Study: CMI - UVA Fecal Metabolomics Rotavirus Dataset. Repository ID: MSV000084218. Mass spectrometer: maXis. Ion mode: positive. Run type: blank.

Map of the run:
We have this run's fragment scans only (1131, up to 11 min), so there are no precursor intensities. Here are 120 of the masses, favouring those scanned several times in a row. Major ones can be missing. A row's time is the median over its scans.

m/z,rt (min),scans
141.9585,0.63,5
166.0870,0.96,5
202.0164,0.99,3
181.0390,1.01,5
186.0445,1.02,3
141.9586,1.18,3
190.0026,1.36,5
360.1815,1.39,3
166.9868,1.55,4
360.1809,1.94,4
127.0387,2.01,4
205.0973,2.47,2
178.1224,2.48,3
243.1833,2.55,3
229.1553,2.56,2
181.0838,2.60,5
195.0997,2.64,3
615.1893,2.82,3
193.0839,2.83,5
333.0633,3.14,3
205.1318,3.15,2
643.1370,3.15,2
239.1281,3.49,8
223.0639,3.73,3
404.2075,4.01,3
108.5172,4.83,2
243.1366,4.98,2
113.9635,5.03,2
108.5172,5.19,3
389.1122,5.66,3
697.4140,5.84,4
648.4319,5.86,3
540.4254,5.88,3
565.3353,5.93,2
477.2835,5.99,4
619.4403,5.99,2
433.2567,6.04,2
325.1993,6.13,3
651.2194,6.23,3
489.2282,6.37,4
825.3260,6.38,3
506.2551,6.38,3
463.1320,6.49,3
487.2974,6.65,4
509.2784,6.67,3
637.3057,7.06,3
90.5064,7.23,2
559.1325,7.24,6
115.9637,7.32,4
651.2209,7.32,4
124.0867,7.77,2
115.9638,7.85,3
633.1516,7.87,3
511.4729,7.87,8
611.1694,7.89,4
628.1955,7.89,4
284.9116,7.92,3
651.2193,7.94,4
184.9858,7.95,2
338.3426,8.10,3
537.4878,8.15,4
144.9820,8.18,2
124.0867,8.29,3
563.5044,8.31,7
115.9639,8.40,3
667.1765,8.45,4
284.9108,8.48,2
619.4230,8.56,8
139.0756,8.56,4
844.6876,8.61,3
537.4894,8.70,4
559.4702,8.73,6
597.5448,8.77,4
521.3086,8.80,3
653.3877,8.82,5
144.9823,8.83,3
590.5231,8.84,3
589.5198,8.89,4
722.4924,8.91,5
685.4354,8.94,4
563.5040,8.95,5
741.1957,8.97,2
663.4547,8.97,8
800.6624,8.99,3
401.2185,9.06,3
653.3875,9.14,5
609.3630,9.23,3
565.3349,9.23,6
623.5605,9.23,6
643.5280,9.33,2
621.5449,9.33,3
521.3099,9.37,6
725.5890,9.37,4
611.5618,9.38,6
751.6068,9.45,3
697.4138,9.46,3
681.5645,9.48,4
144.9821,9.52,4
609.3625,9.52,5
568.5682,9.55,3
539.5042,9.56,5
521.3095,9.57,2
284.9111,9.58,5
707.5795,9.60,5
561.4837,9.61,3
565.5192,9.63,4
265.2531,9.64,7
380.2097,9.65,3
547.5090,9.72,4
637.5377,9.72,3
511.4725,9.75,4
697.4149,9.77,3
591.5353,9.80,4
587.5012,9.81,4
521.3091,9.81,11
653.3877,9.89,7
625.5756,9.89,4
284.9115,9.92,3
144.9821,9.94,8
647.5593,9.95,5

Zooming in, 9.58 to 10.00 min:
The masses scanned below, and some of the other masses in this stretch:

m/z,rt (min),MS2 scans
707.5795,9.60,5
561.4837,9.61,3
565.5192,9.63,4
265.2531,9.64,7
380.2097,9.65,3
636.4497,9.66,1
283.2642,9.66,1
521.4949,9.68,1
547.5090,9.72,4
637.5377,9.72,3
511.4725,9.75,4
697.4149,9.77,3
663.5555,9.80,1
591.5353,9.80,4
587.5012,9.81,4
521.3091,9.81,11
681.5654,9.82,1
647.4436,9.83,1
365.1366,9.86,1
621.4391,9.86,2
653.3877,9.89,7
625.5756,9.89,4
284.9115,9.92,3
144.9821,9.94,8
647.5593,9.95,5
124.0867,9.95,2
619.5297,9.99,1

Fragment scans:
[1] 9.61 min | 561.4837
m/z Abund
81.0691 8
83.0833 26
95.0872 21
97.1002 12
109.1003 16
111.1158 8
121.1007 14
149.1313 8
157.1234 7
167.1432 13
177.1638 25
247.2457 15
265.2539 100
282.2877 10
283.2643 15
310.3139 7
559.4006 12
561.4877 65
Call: Tentative composition C34H66NaO4+. This ion alone may not settle the call. Estimated probability 0.65.
Fragment ions: 561.4877 = C34H66NaO4+ precursor; 283.2643 = C18H35O2+; 265.2539 = C18H33O+; 177.1638 = C13H21+; 167.1432 = C11H19O+; 157.1234 = C9H17O2+; 121.1007 = C9H13+; 81.0691 = C6H9+

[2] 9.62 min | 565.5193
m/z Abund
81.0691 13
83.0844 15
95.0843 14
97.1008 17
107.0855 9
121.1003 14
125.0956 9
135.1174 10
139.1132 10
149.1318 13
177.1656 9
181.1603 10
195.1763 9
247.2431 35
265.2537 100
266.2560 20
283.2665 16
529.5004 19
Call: Composition C36H69O4+; not identified further. Estimated probability 0.97. Likely class: Fatty Acyls. This scan alone may not settle the call.
Fragment ions: 529.5004 = C36H65O2+ (2 H2O lost); 265.2537 = C18H33O+; 247.2431 = C18H31+; 135.1174 = C10H15+; 125.0956 = C8H13O+; 107.0855 = C8H11+; 97.1008 = C7H13+; 81.0691 = C6H9+

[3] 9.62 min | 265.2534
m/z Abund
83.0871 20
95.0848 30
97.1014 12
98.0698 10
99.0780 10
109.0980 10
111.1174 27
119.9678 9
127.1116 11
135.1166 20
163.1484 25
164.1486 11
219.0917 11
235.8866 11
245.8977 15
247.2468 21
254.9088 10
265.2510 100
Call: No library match. No formula scored well. Fragments with one fitting formula: 163.1484 C12H19+, 135.1166 C10H15+, 111.1174 C8H15+, 97.1014 C7H13+.

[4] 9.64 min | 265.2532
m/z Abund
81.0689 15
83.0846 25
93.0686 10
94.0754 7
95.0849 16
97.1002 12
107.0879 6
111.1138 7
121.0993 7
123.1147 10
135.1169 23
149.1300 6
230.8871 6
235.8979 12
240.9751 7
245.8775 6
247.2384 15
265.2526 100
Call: Composition C18H33O+; not identified further. This scan alone may not settle the call.

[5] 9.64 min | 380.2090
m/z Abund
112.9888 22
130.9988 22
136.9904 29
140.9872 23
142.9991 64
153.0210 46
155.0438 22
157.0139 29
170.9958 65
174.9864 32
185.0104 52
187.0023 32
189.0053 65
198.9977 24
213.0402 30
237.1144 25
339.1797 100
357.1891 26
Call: Tentative composition C20H30NO6+. Some main peaks are unassigned, so the spectrum may be mixed.

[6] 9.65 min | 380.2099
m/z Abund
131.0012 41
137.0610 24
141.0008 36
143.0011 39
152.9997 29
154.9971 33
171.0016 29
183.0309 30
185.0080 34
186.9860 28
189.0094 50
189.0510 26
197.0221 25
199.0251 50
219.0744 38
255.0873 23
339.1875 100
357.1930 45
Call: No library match. No formula scored well. Fragments with one fitting formula: 137.0610 C8H9O2+.

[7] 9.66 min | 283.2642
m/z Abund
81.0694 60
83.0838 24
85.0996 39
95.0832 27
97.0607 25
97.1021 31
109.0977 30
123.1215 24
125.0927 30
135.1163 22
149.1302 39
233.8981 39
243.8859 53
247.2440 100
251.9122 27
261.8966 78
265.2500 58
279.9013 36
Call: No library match. No formula scored well. Mass differences fit 2 H2O to 247.2440. Fragments with one fitting formula: 97.1021 C7H13+, 81.0694 C6H9+.

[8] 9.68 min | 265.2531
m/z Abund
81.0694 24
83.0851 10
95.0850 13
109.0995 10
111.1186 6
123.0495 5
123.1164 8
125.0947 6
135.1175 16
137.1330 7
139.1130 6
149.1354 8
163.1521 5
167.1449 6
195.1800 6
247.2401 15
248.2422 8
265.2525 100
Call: Composition C18H33O+; not identified further.

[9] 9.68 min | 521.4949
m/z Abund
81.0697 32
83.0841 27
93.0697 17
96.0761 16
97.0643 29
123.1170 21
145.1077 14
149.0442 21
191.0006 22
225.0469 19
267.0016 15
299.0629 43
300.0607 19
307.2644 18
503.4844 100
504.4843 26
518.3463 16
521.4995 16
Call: Tentative composition C34H65O3+.

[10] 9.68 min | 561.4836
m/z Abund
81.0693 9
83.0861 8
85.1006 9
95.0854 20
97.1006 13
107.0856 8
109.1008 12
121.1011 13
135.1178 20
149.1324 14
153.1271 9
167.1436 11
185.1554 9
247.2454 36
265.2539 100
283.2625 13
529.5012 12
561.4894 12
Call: Tentative composition C34H66NaO4+. This ion alone may not settle the call. Estimated probability 0.72.
Fragment ions: 561.4894 = C34H66NaO4+ precursor; 283.2625 = C18H35O2+; 265.2539 = C18H33O+; 167.1436 = C11H19O+; 153.1271 = C10H17O+; 149.1324 = C11H17+; 135.1178 = C10H15+; 121.1011 = C9H13+; 109.1008 = C8H13+; 107.0856 = C8H11+; 97.1006 = C7H13+; 95.0854 = C7H11+; 85.1006 = C6H13+; 83.0861 = C6H11+; 81.0693 = C6H9+

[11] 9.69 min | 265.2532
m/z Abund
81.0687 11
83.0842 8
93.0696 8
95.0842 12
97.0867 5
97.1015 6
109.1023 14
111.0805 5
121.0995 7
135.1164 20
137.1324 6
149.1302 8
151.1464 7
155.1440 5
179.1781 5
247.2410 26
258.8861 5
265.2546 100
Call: Composition C18H33O+; not identified further. This scan alone may not settle the call.

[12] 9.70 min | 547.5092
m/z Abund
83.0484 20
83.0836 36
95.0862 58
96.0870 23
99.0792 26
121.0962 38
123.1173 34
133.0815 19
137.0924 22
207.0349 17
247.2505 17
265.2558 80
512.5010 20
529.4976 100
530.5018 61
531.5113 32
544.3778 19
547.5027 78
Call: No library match. No formula scored well. Mass differences fit H2O to 529.4976. Fragments with one fitting formula: 123.1173 C9H15+, 95.0862 C7H11+.

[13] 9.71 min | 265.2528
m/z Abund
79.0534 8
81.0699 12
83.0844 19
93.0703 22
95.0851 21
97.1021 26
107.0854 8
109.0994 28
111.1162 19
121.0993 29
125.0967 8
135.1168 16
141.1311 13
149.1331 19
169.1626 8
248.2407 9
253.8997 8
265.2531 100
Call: Composition C18H33O+; not identified further. Possibly formed in the source.

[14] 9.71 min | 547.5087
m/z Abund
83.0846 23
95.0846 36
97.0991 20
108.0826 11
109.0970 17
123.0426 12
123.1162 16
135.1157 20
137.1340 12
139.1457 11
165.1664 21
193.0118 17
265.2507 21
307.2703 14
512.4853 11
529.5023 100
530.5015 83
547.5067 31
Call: Tentative composition C36H67O3+. This scan alone may not settle the call.

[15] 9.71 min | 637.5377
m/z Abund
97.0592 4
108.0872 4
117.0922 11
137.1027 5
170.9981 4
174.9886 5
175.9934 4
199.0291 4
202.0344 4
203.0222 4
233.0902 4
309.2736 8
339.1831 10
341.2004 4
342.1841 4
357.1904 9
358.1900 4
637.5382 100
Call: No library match. No formula scored well. Fragments with one fitting formula: 117.0922 C6H13O2+.

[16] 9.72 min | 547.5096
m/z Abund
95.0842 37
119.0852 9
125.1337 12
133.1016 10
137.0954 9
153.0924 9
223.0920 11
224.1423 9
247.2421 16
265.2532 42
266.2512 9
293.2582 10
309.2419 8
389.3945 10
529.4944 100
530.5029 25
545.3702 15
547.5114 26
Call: Tentative composition C36H67O3+.

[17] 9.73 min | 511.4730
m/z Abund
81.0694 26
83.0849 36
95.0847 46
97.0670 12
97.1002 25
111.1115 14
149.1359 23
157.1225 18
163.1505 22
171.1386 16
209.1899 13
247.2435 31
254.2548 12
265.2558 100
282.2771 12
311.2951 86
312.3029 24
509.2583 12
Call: Tentative composition C32H63O4+.

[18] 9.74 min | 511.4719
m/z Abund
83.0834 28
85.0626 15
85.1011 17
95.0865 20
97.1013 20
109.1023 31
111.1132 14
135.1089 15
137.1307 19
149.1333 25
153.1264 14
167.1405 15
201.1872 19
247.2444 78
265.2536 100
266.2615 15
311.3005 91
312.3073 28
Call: Composition C32H63O4+; not identified further. This scan alone may not settle the call.

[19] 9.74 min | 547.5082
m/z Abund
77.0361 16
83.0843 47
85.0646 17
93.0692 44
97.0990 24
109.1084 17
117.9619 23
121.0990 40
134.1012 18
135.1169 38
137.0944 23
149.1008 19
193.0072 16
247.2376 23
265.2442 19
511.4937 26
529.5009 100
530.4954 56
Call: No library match. No formula scored well. Fragments with one fitting formula: 135.1169 C10H15+, 93.0692 C7H9+.

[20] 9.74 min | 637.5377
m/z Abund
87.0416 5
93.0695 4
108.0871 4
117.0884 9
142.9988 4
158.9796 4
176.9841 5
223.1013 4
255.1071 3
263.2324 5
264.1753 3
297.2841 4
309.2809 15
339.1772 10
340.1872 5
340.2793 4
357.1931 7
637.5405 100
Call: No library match. No formula scored well. Fragments with one fitting formula: 142.9988 C5H3O5+, 93.0695 C7H9+.

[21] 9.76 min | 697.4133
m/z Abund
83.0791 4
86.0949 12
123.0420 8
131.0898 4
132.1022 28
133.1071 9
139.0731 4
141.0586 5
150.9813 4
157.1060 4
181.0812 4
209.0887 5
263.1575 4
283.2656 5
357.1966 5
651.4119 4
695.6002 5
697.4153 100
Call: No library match. No formula scored well.

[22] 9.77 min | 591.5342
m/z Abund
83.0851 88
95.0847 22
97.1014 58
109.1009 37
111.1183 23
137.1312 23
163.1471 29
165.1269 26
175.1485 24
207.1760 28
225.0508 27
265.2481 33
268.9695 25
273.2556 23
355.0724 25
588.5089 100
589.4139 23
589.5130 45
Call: Tentative composition C38H71O4+. This scan alone may not settle the call.

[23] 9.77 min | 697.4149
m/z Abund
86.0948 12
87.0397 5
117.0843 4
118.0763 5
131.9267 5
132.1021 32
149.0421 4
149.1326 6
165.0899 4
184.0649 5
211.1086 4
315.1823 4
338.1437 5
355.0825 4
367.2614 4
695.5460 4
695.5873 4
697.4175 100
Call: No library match. No formula scored well. Fragments with one fitting formula: 149.1326 C11H17+.

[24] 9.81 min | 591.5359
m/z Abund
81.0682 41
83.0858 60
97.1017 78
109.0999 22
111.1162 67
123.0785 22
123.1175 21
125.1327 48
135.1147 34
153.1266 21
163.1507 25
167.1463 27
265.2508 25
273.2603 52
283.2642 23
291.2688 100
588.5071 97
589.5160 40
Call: Tentative composition C38H71O4+.

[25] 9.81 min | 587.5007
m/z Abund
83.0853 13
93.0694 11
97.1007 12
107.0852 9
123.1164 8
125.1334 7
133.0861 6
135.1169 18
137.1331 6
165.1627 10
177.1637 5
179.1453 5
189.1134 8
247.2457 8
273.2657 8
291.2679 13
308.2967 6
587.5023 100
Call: Tentative composition C36H68NaO4+. This ion alone may not settle the call. Estimated probability 0.84.
Fragment ions: 587.5023 = C36H68NaO4+ precursor; 189.1134 = C9H17O4+; 177.1637 = C13H21+; 137.1331 = C10H17+; 135.1169 = C10H15+; 125.1334 = C9H17+; 123.1164 = C9H15+; 107.0852 = C8H11+; 97.1007 = C7H13+; 93.0694 = C7H9+; 83.0853 = C6H11+

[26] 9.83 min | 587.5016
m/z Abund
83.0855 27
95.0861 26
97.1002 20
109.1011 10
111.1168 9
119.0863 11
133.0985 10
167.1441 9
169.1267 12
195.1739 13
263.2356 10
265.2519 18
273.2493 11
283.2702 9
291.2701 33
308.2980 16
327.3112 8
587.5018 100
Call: Tentative composition C38H67O4+. This scan alone may not settle the call.

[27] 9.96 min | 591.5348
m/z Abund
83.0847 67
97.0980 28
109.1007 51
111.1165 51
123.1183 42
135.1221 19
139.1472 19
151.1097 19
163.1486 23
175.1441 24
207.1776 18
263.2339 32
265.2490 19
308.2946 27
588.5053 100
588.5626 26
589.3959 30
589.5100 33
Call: Tentative composition C38H71O4+. This scan alone may not settle the call.

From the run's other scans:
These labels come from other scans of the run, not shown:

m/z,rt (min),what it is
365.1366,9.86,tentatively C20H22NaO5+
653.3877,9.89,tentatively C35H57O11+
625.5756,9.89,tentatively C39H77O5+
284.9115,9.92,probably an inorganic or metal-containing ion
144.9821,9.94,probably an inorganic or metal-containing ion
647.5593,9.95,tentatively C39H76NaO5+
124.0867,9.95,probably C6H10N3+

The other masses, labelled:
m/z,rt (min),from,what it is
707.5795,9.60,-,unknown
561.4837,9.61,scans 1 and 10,tentatively C34H66NaO4+
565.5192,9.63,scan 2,probably C36H69O4+
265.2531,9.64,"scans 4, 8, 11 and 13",probably C18H33O+
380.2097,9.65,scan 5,tentatively C20H30NO6+ (the spectrum may be mixed)
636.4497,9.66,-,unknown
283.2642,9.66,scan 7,unknown
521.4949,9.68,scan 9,tentatively C34H65O3+
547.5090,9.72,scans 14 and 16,tentatively C36H67O3+
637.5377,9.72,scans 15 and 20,unknown
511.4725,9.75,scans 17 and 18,tentatively C32H63O4+
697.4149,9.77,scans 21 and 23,unknown
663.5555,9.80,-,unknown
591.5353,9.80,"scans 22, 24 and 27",tentatively C38H71O4+
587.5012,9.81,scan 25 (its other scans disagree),tentatively C36H68NaO4+
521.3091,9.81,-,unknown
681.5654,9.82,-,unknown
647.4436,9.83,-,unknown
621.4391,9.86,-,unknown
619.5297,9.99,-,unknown